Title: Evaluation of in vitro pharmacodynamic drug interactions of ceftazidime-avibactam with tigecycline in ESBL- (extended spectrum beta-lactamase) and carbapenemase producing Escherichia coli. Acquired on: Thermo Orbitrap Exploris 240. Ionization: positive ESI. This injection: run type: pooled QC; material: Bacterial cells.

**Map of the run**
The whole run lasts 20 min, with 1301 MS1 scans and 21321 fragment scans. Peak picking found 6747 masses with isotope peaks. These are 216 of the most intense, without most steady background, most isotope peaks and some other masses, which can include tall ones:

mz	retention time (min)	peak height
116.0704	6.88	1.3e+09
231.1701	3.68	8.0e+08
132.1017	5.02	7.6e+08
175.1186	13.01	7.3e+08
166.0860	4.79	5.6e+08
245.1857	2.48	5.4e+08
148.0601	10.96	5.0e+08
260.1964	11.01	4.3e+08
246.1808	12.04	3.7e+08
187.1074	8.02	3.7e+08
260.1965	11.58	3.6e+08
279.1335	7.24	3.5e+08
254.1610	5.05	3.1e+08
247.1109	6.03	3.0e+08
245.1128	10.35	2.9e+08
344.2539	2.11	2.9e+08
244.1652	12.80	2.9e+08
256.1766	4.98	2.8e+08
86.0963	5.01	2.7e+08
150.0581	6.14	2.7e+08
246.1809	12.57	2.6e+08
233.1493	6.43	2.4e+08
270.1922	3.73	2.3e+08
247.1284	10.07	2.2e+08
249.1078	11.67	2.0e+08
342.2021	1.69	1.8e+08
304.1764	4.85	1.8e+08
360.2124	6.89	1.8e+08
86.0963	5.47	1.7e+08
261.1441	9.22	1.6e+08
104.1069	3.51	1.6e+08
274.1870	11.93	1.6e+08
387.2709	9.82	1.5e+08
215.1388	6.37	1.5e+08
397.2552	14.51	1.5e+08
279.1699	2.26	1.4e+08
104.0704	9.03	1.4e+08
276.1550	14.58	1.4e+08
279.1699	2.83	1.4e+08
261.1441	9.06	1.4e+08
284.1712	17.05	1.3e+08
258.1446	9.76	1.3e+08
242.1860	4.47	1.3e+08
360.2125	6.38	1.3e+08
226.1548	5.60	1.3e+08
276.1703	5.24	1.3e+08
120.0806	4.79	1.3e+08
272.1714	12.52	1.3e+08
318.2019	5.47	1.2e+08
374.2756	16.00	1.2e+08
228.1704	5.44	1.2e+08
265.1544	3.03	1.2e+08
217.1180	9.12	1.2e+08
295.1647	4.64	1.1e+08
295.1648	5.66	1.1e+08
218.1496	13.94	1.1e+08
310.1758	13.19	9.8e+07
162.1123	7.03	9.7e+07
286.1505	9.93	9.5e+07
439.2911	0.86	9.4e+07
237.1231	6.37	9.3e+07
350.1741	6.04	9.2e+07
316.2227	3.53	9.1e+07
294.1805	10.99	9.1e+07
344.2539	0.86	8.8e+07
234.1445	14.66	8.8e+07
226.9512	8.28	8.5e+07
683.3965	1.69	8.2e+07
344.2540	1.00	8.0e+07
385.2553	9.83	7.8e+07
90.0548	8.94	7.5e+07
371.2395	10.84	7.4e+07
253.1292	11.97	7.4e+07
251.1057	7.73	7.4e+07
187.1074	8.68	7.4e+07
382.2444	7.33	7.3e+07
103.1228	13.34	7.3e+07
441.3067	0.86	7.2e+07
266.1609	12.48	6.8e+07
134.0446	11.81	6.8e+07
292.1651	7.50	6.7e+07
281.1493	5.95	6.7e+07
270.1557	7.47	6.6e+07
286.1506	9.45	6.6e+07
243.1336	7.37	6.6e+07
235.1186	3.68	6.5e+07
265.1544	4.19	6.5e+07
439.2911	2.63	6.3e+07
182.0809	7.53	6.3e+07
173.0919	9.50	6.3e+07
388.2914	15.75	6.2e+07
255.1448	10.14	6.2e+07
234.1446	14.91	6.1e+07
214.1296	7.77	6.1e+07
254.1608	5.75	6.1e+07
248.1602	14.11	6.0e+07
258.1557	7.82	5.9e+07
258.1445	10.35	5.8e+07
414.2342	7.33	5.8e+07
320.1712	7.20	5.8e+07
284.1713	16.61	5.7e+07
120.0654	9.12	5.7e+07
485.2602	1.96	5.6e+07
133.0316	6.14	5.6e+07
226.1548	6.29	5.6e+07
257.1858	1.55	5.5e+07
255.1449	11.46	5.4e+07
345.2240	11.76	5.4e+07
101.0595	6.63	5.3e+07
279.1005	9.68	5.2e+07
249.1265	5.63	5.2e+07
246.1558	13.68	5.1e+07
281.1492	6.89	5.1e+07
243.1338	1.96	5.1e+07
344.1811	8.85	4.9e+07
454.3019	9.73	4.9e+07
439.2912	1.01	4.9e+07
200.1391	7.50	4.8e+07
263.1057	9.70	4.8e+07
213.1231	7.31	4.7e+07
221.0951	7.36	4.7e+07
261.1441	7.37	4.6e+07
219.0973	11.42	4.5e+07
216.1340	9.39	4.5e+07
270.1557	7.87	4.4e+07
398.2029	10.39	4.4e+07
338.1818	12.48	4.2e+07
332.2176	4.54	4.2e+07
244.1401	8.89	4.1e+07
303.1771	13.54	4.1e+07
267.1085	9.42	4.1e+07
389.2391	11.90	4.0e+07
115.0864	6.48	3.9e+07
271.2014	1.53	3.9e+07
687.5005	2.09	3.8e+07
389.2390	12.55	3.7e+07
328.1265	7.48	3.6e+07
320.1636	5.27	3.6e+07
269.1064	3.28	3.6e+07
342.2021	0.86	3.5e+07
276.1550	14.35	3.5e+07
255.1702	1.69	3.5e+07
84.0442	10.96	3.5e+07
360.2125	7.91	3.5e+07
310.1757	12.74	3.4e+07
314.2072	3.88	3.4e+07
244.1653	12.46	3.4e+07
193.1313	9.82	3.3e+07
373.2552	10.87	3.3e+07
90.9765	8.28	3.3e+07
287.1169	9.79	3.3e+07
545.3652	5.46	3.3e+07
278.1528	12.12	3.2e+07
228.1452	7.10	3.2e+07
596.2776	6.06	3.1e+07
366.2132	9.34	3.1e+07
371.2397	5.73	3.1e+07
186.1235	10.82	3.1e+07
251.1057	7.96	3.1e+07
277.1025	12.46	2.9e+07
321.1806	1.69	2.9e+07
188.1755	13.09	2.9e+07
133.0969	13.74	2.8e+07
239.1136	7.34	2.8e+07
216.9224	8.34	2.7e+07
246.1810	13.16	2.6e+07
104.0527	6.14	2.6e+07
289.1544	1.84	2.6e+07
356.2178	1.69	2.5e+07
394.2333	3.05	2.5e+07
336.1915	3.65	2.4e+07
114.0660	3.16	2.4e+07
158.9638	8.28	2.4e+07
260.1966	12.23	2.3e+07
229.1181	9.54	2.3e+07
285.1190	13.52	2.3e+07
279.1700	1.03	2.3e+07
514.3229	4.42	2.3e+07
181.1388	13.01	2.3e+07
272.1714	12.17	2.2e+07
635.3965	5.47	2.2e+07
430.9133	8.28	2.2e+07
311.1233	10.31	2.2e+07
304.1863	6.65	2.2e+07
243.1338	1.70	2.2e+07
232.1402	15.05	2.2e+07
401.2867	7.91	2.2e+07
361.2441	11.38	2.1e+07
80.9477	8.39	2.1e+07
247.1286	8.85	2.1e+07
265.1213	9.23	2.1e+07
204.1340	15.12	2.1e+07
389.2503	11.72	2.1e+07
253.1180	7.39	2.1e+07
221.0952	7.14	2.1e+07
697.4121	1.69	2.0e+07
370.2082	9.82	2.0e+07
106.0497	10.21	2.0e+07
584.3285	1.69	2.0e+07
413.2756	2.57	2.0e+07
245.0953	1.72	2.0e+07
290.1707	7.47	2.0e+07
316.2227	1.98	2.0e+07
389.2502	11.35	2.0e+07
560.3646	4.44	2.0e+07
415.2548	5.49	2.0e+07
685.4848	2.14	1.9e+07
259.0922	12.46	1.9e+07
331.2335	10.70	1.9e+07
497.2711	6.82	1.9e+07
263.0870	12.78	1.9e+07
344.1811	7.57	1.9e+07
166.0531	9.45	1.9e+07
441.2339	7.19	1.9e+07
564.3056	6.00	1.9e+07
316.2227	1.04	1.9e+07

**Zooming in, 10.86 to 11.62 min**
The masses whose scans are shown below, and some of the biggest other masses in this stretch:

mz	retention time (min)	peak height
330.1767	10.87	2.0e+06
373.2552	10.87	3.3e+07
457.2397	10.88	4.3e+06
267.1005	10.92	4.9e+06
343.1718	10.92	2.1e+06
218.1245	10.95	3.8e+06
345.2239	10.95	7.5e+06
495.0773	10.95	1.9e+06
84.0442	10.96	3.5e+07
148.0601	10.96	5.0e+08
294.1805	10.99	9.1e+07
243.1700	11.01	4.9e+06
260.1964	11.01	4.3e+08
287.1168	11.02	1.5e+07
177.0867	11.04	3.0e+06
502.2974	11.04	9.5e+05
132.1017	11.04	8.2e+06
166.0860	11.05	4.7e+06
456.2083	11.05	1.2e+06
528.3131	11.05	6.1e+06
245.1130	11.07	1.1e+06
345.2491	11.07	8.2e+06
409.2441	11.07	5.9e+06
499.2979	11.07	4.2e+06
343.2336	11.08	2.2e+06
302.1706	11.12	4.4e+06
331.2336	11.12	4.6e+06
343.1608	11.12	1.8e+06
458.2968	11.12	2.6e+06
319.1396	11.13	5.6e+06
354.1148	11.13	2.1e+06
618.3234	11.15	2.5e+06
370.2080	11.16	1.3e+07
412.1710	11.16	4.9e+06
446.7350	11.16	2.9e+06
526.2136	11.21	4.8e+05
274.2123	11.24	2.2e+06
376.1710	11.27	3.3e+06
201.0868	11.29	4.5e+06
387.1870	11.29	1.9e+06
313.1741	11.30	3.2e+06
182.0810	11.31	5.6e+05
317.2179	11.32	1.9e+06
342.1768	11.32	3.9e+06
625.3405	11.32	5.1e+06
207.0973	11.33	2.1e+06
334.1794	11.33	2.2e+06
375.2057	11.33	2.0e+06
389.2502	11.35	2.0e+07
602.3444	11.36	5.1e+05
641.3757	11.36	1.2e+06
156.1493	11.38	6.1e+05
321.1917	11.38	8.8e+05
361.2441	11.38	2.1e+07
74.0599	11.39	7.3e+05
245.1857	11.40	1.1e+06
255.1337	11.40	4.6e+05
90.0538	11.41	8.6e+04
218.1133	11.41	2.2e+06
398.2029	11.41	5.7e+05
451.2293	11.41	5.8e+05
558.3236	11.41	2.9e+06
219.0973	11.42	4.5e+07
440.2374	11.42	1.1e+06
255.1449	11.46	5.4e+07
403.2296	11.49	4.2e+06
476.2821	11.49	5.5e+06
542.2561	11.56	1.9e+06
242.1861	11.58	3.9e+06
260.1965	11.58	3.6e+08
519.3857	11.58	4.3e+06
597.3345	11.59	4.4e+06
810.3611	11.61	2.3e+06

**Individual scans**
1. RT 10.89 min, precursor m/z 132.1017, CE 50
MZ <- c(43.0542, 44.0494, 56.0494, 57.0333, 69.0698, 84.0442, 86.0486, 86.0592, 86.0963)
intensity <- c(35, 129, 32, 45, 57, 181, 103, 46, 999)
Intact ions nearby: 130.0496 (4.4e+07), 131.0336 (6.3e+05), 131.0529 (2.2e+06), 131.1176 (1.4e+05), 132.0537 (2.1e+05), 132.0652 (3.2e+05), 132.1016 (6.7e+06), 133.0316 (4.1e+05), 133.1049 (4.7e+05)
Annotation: Tentative: Leucine (C6H13NO2, [M+H]+), C(N)(CC(C)C)C(=O)O, or a close isomer. The isomer Norleucine (CCCCC(N)C(=O)O) fits about as well. Compound class: Organic acids and derivatives > Carboxylic acids and derivatives.
Peaks: 43.0542: C3H7+ (C3H7NO2 lost) | 44.0494: C2H6N+ (C4H8O2 lost) | 69.0698: C5H9+ (CH5NO2 lost) | 86.0963: C5H12N+ (CH2O2 lost)

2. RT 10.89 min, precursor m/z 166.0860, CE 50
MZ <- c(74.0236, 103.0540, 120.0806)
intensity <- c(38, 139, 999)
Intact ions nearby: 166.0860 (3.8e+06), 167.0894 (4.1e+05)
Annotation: Neutral formula C9H11NO2 ([M+H]+); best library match Phenylalanine, SMILES NC(Cc1ccccc1)C(=O)O. (Carboxylic acids and derivatives).
Peaks: 103.0540: C8H7+ (CH5NO2 lost) | 120.0806: C8H10N+ (CH2O2 lost)

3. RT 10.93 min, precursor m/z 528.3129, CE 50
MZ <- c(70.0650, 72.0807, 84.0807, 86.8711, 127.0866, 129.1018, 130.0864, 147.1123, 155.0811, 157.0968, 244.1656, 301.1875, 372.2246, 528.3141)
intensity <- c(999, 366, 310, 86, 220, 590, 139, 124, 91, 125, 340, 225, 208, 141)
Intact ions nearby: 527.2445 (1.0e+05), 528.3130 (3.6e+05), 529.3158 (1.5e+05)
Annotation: C23H42N7O7+; most likely C23H41N7O7 as [M+H]+. No structure assigned. (p = 0.99). Likely class: Polypeptides.
Peaks: 70.0650: C4H8N+ | 72.0807: C4H10N+ | 84.0807: C5H10N+ | 127.0866: C6H11N2O+ | 129.1018: C6H13N2O+ | 130.0864: C6H12NO2+ | 147.1123: C6H15N2O2+ | 155.0811: C7H11N2O2+ | 157.0968: C7H13N2O2+ | 244.1656: C11H22N3O3+ | 301.1875: C13H25N4O4+ | 372.2246: C16H30N5O5+ | 528.3141: C23H42N7O7+ precursor

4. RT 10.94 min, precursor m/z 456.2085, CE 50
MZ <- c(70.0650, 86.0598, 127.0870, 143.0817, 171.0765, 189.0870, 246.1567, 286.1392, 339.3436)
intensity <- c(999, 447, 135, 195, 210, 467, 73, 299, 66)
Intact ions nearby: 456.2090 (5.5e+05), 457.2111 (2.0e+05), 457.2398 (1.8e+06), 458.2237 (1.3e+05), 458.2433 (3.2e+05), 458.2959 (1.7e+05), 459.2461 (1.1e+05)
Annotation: C19H30N5O8+; most likely C19H29N5O8 as [M+H]+. No structure assigned. (p = 0.99).
Peaks: 70.0650: C4H8N+ | 86.0598: C4H8NO+ | 127.0870: C6H11N2O+ | 143.0817: C6H11N2O2+ | 171.0765: C7H11N2O3+ | 189.0870: C7H13N2O4+ | 246.1567: C9H20N5O3+ | 286.1392: C12H20N3O5+

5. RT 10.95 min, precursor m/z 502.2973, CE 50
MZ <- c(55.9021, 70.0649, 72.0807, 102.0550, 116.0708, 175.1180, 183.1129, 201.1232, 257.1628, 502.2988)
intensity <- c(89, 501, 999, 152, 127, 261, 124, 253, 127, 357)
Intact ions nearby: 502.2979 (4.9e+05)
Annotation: Ion formula C21H40N7O7+; adduct and structure open. (p = 0.97). Likely class: Polypeptides.
Peaks: 70.0649: C4H8N+ | 72.0807: C4H10N+ | 102.0550: C4H8NO2+ | 116.0708: C5H10NO2+ | 175.1180: C6H15N4O2+ | 183.1129: C9H15N2O2+ | 201.1232: C9H17N2O3+ | 502.2988: C21H40N7O7+ precursor

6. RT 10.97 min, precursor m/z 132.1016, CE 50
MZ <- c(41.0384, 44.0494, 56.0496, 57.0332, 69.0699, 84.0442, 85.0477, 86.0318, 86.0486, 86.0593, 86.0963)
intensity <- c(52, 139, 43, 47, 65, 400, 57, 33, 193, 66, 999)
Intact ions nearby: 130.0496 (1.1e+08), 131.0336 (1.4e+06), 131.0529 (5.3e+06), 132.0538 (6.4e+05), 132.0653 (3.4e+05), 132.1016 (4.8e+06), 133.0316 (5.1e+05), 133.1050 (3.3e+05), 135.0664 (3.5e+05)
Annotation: Ion formula C6H14NO2+; adduct and structure open. (p = 1.00). Likely class: Carboxylic acids and derivatives. May be an in-source fragment.
Peaks: 41.0384: C3H5+ (C3H9NO2 lost) | 44.0494: C2H6N+ (C4H8O2 lost) | 56.0496: C3H6N+ (C3H8O2 lost) | 57.0332: C3H5O+ (C3H9NO lost) | 69.0699: C5H9+ (CH5NO2 lost) | 84.0442: C4H6NO+ | 86.0593: C4H8NO+ (C2H6O lost) | 86.0963: C5H12N+ (CH2O2 lost)

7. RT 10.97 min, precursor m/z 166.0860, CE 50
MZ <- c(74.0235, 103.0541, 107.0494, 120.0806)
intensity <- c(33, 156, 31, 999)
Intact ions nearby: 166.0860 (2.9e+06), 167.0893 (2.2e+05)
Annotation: Putatively Phenylalanine (C9H11NO2, [M+H]+): NC(Cc1ccccc1)C(=O)O. Compound class: Carboxylic acids and derivatives.
Peaks: 103.0541: C8H7+ (CH5NO2 lost) | 107.0494: C7H7O+ (C2H5NO lost) | 120.0806: C8H10N+ (CH2O2 lost)

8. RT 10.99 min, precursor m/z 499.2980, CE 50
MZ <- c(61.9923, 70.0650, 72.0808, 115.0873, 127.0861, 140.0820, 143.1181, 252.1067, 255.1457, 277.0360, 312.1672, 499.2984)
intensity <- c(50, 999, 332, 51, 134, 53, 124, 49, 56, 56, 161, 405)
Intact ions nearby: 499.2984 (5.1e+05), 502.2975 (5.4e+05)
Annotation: C21H39N8O6+; most likely C21H38N8O6 as [M+H]+. No structure assigned. (p = 0.96). Likely class: Polypeptides.
Peaks: 70.0650: C4H8N+ | 72.0808: C4H10N+ | 115.0873: C5H11N2O+ | 127.0861: C6H11N2O+ | 140.0820: C6H10N3O+ | 143.1181: C7H15N2O+ | 255.1457: C11H19N4O3+ | 312.1672: C13H22N5O4+ | 499.2984: C21H39N8O6+ precursor

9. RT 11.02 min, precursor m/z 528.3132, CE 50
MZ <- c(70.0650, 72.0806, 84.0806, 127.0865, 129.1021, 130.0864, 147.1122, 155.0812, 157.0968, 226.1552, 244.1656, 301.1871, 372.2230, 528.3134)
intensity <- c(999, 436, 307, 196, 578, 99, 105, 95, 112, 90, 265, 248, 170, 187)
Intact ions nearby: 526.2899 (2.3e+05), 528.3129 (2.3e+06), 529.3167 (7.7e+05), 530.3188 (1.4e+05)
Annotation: C23H42N7O7+; most likely C23H41N7O7 as [M+H]+. No structure assigned. (p = 0.99). Likely class: Polypeptides.
Peaks: 70.0650: C4H8N+ | 72.0806: C4H10N+ | 84.0806: C5H10N+ | 127.0865: C6H11N2O+ | 129.1021: C6H13N2O+ | 130.0864: C6H12NO2+ | 147.1122: C6H15N2O2+ | 155.0812: C7H11N2O2+ | 157.0968: C7H13N2O2+ | 226.1552: C11H20N3O2+ | 244.1656: C11H22N3O3+ | 301.1871: C13H25N4O4+ | 372.2230: C16H30N5O5+ | 528.3134: C23H42N7O7+ precursor

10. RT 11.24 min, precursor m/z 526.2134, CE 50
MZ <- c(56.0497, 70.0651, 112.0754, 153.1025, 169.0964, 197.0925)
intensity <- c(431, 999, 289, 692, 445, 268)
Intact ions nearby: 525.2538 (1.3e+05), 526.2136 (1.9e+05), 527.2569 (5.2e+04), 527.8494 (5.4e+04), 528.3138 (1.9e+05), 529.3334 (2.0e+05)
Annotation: Ion formula probably C22H32N5O10+. Another ion of the same compound would help confirm this. (p = 0.84).
Peaks: 56.0497: C3H6N+ | 70.0651: C4H8N+ | 112.0754: C6H10NO+ | 153.1025: C8H13N2O+ | 169.0964: C8H13N2O2+ | 197.0925: C9H13N2O3+

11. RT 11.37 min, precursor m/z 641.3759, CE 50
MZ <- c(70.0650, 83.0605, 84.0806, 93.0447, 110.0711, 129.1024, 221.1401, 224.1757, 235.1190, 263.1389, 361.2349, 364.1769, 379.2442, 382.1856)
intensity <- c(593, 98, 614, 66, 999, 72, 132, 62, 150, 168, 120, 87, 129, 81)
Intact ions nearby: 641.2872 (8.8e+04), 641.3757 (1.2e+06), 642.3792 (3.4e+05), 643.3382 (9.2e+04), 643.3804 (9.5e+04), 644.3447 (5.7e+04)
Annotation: [M+H]+ of C32H48N8O6; a weak lead is CCC(C)C(NC(=O)C(N)CCCCN)C(=O)NC(Cc1cnc[nH]1)C(=O)N1CCCC1C(=O)NC(Cc1ccccc1)C(=O)O or something close to it. (p = 0.53). Likely class: Polypeptides.
Peaks: 70.0650: C4H8N+ | 83.0605: C4H7N2+ | 84.0806: C5H10N+ | 93.0447: C5H5N2+ | 110.0711: C5H8N3+ | 129.1024: C6H13N2O+ | 224.1757: C12H22N3O+ | 235.1190: C11H15N4O2+ | 263.1389: C14H19N2O3+ | 361.2349: C18H29N6O2+ | 364.1769: C20H22N5O2+ | 379.2442: C18H31N6O3+
Chance of each structure for C32H48N8O6 [M+H]+: 0.24 CCC(C)C(NC(=O)C(N)CCCCN)C(=O)NC(Cc1cnc[nH]1)C(=O)N1CCCC1C(=O)NC(Cc1ccccc1)C(=O)O | 0.04 CC(C)CC(NC(=O)C(N)CCCCN)C(=O)NC(Cc1cnc[nH]1)C(=O)N1CCCC1C(=O)NC(Cc1ccccc1)C(=O)O (in silico) | 0.72 not listed

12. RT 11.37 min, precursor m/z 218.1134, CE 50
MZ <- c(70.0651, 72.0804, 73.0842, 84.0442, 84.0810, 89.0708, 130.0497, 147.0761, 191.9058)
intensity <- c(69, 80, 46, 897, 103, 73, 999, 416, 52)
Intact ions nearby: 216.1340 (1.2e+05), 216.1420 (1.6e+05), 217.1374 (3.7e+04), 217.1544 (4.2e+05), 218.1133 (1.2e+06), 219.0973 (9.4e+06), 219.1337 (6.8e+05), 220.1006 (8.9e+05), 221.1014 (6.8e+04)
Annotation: [M+H]+ of C8H15N3O4; probably Alanyl-l-glutamine, CC(N)C(=O)NC(CCC(N)=O)C(=O)O or a near isomer. (p = 0.75). Likely class: Carboxylic acids and derivatives.
Peaks: 70.0651: C4H8N+ | 72.0804: C4H10N+ | 84.0442: C4H6NO+ | 84.0810: C5H10N+ | 89.0708: C3H9N2O+ | 130.0497: C5H8NO3+ (C3H8N2O lost) | 147.0761: C5H11N2O3+ (C3H5NO lost)

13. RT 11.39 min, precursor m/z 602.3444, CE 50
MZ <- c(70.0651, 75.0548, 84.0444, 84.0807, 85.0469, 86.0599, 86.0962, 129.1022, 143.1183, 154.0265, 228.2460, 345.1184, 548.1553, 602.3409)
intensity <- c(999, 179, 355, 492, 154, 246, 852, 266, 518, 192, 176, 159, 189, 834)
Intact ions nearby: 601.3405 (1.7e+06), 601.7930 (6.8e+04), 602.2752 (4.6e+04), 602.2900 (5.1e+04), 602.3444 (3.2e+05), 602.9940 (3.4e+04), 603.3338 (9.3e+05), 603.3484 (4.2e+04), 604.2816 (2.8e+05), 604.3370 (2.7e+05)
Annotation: C24H45N10O8+; most likely C24H44N10O8 as [M+H]+. No structure assigned. (p = 0.90) Likely class: Polypeptides. What was isolated is the M+1 isotope of that ion.

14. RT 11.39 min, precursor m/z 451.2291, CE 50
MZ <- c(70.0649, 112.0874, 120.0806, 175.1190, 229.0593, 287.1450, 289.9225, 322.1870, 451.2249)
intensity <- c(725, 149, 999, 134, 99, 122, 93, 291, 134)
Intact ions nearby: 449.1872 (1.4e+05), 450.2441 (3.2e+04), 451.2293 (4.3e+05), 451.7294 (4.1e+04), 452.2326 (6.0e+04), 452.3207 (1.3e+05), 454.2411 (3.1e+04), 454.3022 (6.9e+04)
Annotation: [M+H]+ of C20H30N6O6; a weak lead is Arg-Phe-Glu, NC(N)=NCCCC(N)C(=O)NC(Cc1ccccc1)C(=O)NC(CCC(=O)O)C(=O)O or something close to it. (p = 0.52). Likely class: Polypeptides.
Peaks: 70.0649: C4H8N+ | 112.0874: C5H10N3+ | 120.0806: C8H10N+ | 175.1190: C6H15N4O2+ | 322.1870: C15H24N5O3+ | 451.2249: C20H31N6O6+ precursor
Chance of each structure for C20H30N6O6 [M+H]+: 0.06 Arg-Phe-Glu, NC(N)=NCCCC(N)C(=O)NC(Cc1ccccc1)C(=O)NC(CCC(=O)O)C(=O)O | 0.04 Phe-Arg-Glu, NC(N)=NCCCC(NC(=O)C(N)Cc1ccccc1)C(=O)NC(CCC(=O)O)C(=O)O | 0.90 not listed

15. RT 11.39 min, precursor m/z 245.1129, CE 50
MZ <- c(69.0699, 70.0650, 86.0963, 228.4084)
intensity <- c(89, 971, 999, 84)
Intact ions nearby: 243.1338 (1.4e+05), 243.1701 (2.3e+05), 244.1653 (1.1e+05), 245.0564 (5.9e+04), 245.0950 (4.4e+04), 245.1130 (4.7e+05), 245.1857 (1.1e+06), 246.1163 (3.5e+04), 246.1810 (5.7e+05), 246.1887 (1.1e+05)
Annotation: Ion formula probably C10H17N2O5+. (p = 0.63) Likely class: Carboxylic acids and derivatives. The spectrum may be mixed.
Peaks: 69.0699: C5H9+ | 70.0650: C4H8N+ | 86.0963: C5H12N+
Chance of each structure for C10H16N2O5 [M+H]+: 0.13 Prolylglutamic acid, O=C(O)CCC(NC(=O)C1CCCN1)C(=O)O | 0.03 Glu-Pro, NC(CCC(=O)O)C(=O)N1CCCC1C(=O)O | 0.84 not listed

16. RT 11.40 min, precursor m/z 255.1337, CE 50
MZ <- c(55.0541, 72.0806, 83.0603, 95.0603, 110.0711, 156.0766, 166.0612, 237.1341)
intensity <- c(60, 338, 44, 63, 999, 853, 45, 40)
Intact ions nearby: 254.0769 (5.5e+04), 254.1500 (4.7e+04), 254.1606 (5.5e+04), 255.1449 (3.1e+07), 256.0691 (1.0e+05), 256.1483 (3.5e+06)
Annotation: Low-mass fragments fit 110.0711 C5H8N3+, 95.0603 C5H7N2+, 72.0806 C4H10N+, 55.0541 C4H7+. Commonly read as 110.0711 (histidine immonium), though other structures fit. No confident formula. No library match. The spectrum may be mixed.

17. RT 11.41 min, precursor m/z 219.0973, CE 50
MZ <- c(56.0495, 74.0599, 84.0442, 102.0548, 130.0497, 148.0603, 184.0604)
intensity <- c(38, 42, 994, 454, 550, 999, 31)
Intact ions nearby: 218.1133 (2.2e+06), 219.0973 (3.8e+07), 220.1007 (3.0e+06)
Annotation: [M+H]+ of C8H14N2O5; probably Alanine glutamate, CC(N)C(=O)NC(CCC(=O)O)C(=O)O or a near isomer. (p = 0.82). Likely class: Carboxylic acids and derivatives.
Peaks: 74.0599: C3H8NO+ | 84.0442: C4H6NO+ | 102.0548: C4H8NO2+ | 130.0497: C5H8NO3+ (C3H7NO2 lost) | 148.0603: C5H10NO4+ (C3H5NO lost)

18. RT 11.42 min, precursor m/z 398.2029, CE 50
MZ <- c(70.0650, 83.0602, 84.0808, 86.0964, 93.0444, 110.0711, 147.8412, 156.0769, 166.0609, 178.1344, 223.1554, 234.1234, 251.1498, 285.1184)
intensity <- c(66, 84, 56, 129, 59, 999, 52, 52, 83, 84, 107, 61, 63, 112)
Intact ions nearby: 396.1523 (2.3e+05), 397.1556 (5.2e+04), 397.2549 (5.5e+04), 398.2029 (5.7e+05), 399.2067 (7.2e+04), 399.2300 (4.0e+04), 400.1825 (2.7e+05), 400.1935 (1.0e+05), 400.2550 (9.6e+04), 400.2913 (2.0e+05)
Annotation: [M+H]+ of C17H27N5O6; a weak lead is CCC(C)C(NC(=O)C(N)Cc1cnc[nH]1)C(=O)NC(CCC(=O)O)C(=O)O or something close to it. (p = 0.52). Likely class: Polypeptides.
Peaks: 70.0650: C4H8N+ | 83.0602: C4H7N2+ | 84.0808: C5H10N+ | 86.0964: C5H12N+ | 93.0444: C5H5N2+ | 110.0711: C5H8N3+ | 156.0769: C6H10N3O2+ | 166.0609: C7H8N3O2+ | 178.1344: C10H16N3+ | 223.1554: C11H19N4O+ | 234.1234: C12H16N3O2+ | 251.1498: C12H19N4O2+ | 285.1184: C11H17N4O5+
Chance of each structure for C17H27N5O6 [M+H]+: 0.40 CCC(C)C(NC(=O)C(N)Cc1cnc[nH]1)C(=O)NC(CCC(=O)O)C(=O)O | 0.08 CC(C)CC(NC(=O)C(N)Cc1cnc[nH]1)C(=O)NC(CCC(=O)O)C(=O)O | 0.52 not listed

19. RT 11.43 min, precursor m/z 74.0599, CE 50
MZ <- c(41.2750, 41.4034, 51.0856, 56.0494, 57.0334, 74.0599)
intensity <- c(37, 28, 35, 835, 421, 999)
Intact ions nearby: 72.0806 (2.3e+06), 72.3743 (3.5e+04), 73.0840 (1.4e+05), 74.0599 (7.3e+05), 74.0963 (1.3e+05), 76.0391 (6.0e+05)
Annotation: C3H8NO+; most likely C3H7NO as [M+H]+. No structure assigned. (p = 0.89).
Peaks: 56.0494: C3H6N+ (H2O lost) | 57.0334: C3H5O+ (NH3 lost) | 74.0599: C3H8NO+ precursor
Chance of each structure for C3H7NO [M+H]+: 0.39 Aminoacetone, CC(=O)CN | 0.09 Propanamide, CCC(N)=O | 0.03 2-aminoprop-2-en-1-ol, C=C(N)CO | 0.49 not listed

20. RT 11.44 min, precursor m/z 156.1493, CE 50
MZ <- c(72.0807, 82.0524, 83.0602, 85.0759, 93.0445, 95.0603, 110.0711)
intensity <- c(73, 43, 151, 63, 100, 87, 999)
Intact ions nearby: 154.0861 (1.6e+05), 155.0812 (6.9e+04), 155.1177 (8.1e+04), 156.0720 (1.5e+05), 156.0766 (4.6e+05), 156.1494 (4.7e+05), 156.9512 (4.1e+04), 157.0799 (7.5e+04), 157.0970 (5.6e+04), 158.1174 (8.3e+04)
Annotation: C8H18N3+; most likely C8H17N3 as [M+H]+. No structure assigned. Some main peaks are unassigned, so the spectrum may be mixed. The spectrum may be mixed.

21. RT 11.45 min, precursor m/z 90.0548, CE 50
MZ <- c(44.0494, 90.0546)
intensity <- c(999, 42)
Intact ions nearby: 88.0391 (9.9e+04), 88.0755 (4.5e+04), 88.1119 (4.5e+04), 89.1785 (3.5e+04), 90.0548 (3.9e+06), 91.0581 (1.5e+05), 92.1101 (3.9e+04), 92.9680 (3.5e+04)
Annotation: C3H8NO2+; most likely C3H7NO2 as [M+H]+. No structure assigned. (p = 0.99). Likely class: Carboxylic acids and derivatives.
Peaks: 44.0494: C2H6N+ (CH2O2 lost) | 90.0546: C3H8NO2+ precursor
Chance of each structure for C3H7NO2 [M+H]+: 0.26 Alanine, CC(N)C(=O)O | 0.13 Sarcosine, CNCC(=O)O | 0.61 not listed

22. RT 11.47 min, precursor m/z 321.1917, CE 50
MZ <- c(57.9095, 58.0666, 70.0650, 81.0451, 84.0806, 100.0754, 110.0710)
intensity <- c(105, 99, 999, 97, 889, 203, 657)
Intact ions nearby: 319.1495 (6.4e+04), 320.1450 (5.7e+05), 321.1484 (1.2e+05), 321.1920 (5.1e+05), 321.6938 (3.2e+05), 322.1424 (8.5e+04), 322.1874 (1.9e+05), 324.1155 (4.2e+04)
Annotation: Candidate ion formulas, none certain: C16H25N4O3+, score 0.81. The first would be C16H24N4O3 as [M+H]+. If C16H25N4O3+: peaks explained: 110.0710 C5H8N3+, 100.0754 C5H10NO+, 84.0806 C5H10N+, 81.0451 C4H5N2+, 70.0650 C4H8N+. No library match.

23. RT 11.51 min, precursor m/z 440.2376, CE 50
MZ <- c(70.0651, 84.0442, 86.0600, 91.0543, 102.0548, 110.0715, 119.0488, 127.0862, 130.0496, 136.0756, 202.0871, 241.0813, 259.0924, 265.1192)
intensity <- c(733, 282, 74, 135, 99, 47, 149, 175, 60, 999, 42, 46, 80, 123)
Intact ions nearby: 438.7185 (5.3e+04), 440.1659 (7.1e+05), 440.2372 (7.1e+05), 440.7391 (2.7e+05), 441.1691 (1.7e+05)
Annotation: Low-mass fragments fit 136.0756 C8H10NO+, 130.0496 C5H8NO3+, 127.0862 C6H11N2O+, 102.0548 C4H8NO2+, 91.0543 C7H7+, 86.0600 C4H8NO+, 84.0442 C4H6NO+, 70.0651 C4H8N+. Commonly read as 136.0756 (tyrosine immonium), 84.0442 (glutamate or glutamine fragment), 70.0651 (proline immonium), though other structures fit. No confident formula. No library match.

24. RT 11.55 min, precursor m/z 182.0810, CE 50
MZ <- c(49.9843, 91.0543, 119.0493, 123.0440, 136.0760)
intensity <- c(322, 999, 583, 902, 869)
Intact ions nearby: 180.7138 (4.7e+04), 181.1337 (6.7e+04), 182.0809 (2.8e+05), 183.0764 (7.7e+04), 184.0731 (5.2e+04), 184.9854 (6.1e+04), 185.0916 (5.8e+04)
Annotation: [M+H]+ of C9H11NO3; a weak lead is Tyrosine, NC(Cc1ccc(O)cc1)C(=O)O or something close to it. (p = 0.53). Likely class: Carboxylic acids and derivatives.
Peaks: 91.0543: C7H7+ (C2H5NO3 lost) | 119.0493: C8H7O+ (CH5NO2 lost) | 123.0440: C7H7O2+ (C2H5NO lost) | 136.0760: C8H10NO+ (CH2O2 lost)
Chance of each structure for C9H11NO3 [M+H]+: 0.42 Tyrosine, NC(Cc1ccc(O)cc1)C(=O)O | 0.07 3-Hydroxyphenylalanine, NC(Cc1cccc(O)c1)C(=O)O | 0.04 o-Tyrosine, NC(Cc1ccccc1O)C(=O)O | 0.47 not listed

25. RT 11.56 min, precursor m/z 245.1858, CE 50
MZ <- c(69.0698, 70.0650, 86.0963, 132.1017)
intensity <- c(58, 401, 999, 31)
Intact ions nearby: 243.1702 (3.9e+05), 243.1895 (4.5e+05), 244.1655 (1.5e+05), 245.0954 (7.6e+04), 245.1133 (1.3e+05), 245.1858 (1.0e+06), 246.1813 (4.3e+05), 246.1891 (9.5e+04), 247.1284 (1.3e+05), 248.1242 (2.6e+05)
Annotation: [M+H]+ of C12H24N2O3; a weak lead is H-Leu-Ile-OH, CCC(C)C(NC(=O)C(N)CC(C)C)C(=O)O or something close to it. (p = 0.58). Likely class: Carboxylic acids and derivatives.
Peaks: 69.0698: C5H9+ | 70.0650: C4H8N+ | 86.0963: C5H12N+

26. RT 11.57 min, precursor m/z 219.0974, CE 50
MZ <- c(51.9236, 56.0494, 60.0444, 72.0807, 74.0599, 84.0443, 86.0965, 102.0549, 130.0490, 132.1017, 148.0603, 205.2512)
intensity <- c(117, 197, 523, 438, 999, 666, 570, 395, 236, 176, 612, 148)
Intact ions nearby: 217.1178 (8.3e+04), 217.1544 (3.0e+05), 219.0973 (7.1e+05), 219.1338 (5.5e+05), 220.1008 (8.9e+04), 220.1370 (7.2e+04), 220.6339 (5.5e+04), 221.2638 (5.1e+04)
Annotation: [M+H]+ of C8H14N2O5; a weak lead is Alanine glutamate, CC(N)C(=O)NC(CCC(=O)O)C(=O)O or something close to it. (p = 0.67). Likely class: Carboxylic acids and derivatives.
Peaks: 56.0494: C3H6N+ | 60.0444: C2H6NO+ | 72.0807: C4H10N+ | 74.0599: C3H8NO+ | 84.0443: C4H6NO+ | 86.0965: C5H12N+ | 102.0549: C4H8NO2+ | 130.0490: C5H8NO3+ (C3H7NO2 lost) | 132.1017: C6H14NO2+ (C2HNO3 lost) | 148.0603: C5H10NO4+ (C3H5NO lost)

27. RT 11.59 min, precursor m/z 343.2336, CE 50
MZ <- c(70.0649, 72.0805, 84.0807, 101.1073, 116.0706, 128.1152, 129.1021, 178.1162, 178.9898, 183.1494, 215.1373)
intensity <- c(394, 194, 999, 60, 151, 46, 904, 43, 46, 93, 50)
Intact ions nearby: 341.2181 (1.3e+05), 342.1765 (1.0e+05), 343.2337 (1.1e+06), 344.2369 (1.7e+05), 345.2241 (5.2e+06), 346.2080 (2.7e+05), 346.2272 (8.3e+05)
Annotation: [M+H]+ of C16H30N4O4; a weak lead is Lys-Val-Pro, CC(C)C(NC(=O)C(N)CCCCN)C(=O)N1CCCC1C(=O)O or something close to it. (p = 0.50). Likely class: Carboxylic acids and derivatives.
Peaks: 70.0649: C4H8N+ | 72.0805: C4H10N+ | 84.0807: C5H10N+ | 101.1073: C5H13N2+ | 116.0706: C5H10NO2+ | 129.1021: C6H13N2O+ | 183.1494: C10H19N2O+
Chance of each structure for C16H30N4O4 [M+H]+: 0.38 Lys-Val-Pro, CC(C)C(NC(=O)C(N)CCCCN)C(=O)N1CCCC1C(=O)O | 0.03 Val-Lys-Pro, CC(C)C(N)C(=O)NC(CCCCN)C(=O)N1CCCC1C(=O)O | 0.59 not listed

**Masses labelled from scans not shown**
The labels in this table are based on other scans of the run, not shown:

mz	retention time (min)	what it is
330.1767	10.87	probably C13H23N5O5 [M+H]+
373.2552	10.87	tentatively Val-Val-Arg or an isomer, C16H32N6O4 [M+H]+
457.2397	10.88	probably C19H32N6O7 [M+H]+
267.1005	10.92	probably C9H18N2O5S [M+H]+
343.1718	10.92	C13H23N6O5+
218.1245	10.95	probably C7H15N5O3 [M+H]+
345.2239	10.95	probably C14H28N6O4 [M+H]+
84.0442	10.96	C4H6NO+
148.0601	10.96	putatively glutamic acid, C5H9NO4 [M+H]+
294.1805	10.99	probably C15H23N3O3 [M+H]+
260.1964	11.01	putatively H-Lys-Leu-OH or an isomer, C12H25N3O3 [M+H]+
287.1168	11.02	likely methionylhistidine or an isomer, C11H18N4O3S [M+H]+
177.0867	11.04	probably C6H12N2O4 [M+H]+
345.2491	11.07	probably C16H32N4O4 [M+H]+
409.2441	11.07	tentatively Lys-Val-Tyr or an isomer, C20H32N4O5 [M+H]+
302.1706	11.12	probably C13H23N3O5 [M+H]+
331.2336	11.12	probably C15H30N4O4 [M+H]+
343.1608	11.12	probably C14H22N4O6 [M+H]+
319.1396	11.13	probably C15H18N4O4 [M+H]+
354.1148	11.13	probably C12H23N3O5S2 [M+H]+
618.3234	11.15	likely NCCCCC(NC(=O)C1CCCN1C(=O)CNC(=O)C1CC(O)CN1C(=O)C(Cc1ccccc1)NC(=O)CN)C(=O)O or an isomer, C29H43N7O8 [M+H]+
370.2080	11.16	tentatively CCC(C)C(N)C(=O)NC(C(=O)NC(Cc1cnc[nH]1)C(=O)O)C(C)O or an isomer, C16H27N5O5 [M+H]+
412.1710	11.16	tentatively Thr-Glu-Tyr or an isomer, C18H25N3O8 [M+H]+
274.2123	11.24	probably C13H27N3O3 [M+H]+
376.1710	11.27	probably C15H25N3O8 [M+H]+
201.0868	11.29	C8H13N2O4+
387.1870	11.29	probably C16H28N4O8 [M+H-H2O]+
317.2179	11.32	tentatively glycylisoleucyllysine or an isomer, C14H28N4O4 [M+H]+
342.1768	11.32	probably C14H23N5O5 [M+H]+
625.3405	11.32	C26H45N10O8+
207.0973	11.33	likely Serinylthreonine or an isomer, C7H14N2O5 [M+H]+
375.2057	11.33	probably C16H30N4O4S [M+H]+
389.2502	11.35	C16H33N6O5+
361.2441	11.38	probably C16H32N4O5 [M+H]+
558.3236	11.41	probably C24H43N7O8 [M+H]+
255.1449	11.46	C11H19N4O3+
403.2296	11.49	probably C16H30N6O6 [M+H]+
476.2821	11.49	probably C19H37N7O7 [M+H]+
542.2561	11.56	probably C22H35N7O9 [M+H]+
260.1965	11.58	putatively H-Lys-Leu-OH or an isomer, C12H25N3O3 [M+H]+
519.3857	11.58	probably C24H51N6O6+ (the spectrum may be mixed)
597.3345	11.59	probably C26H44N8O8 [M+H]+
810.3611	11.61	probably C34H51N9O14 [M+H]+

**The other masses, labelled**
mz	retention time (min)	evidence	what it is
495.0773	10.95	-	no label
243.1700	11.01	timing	probably [M+H-NH3]+ of the molecule that gives 260.1964 (putatively H-Lys-Leu-OH or an isomer)
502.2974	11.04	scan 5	C21H40N7O7+
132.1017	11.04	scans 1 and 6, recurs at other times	tentatively Leucine or an isomer, C6H13NO2 [M+H]+ (perhaps background, or a peak's tail)
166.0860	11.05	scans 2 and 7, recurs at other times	putatively Phenylalanine, C9H11NO2 [M+H]+ (perhaps background, or a peak's tail)
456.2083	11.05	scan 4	probably C19H29N5O8 [M+H]+
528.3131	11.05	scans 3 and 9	probably C23H41N7O7 [M+H]+
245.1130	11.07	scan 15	tentatively C10H17N2O5+ (the spectrum may be mixed)
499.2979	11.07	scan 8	probably C21H38N8O6 [M+H]+
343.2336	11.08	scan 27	tentatively Lys-Val-Pro or an isomer, C16H30N4O4 [M+H]+
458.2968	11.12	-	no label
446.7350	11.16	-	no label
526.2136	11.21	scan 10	tentatively C22H32N5O10+
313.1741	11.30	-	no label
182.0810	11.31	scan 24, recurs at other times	tentatively Tyrosine or an isomer, C9H11NO3 [M+H]+ (perhaps background, or a peak's tail)
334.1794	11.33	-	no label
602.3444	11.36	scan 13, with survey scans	probably an isotope peak of 601.3406
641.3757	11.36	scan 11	tentatively CCC(C)C(NC(=O)C(N)CCCCN)C(=O)NC(Cc1cnc[nH]1)C(=O)N1CCCC1C(=O)NC(Cc1ccccc1)C(=O)O or an isomer, C32H48N8O6 [M+H]+
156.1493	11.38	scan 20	probably C8H17N3 [M+H]+ (the spectrum may be mixed)
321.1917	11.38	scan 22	no label
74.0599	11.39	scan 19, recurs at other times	probably C3H7NO [M+H]+ (perhaps background, or a peak's tail)
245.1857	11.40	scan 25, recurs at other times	tentatively H-Leu-Ile-OH or an isomer, C12H24N2O3 [M+H]+ (perhaps background, or a peak's tail)
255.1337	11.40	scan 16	no label
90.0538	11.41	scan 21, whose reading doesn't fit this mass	no label
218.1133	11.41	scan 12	likely Alanyl-l-glutamine or an isomer, C8H15N3O4 [M+H]+
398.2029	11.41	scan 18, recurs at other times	tentatively CCC(C)C(NC(=O)C(N)Cc1cnc[nH]1)C(=O)NC(CCC(=O)O)C(=O)O or an isomer, C17H27N5O6 [M+H]+ (perhaps background, or a peak's tail)
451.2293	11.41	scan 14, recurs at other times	tentatively Arg-Phe-Glu or an isomer, C20H30N6O6 [M+H]+ (perhaps background, or a peak's tail)
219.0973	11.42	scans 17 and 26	likely Alanine glutamate or an isomer, C8H14N2O5 [M+H]+
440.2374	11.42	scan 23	no label
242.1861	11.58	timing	probably [M+H-H2O]+ of the molecule that gives 260.1965 (putatively H-Lys-Leu-OH or an isomer)

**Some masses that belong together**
- At 11.01 min, 2 masses probably come from one molecule, putatively H-Lys-Leu-OH or an isomer (C12H25N3O3): 260.1964 [M+H]+ and 243.1700 [M+H-NH3]+.
- At 11.58 min, 2 masses probably come from one molecule, putatively H-Lys-Leu-OH or an isomer (C12H25N3O3): 260.1965 [M+H]+ and 242.1861 [M+H-H2O]+.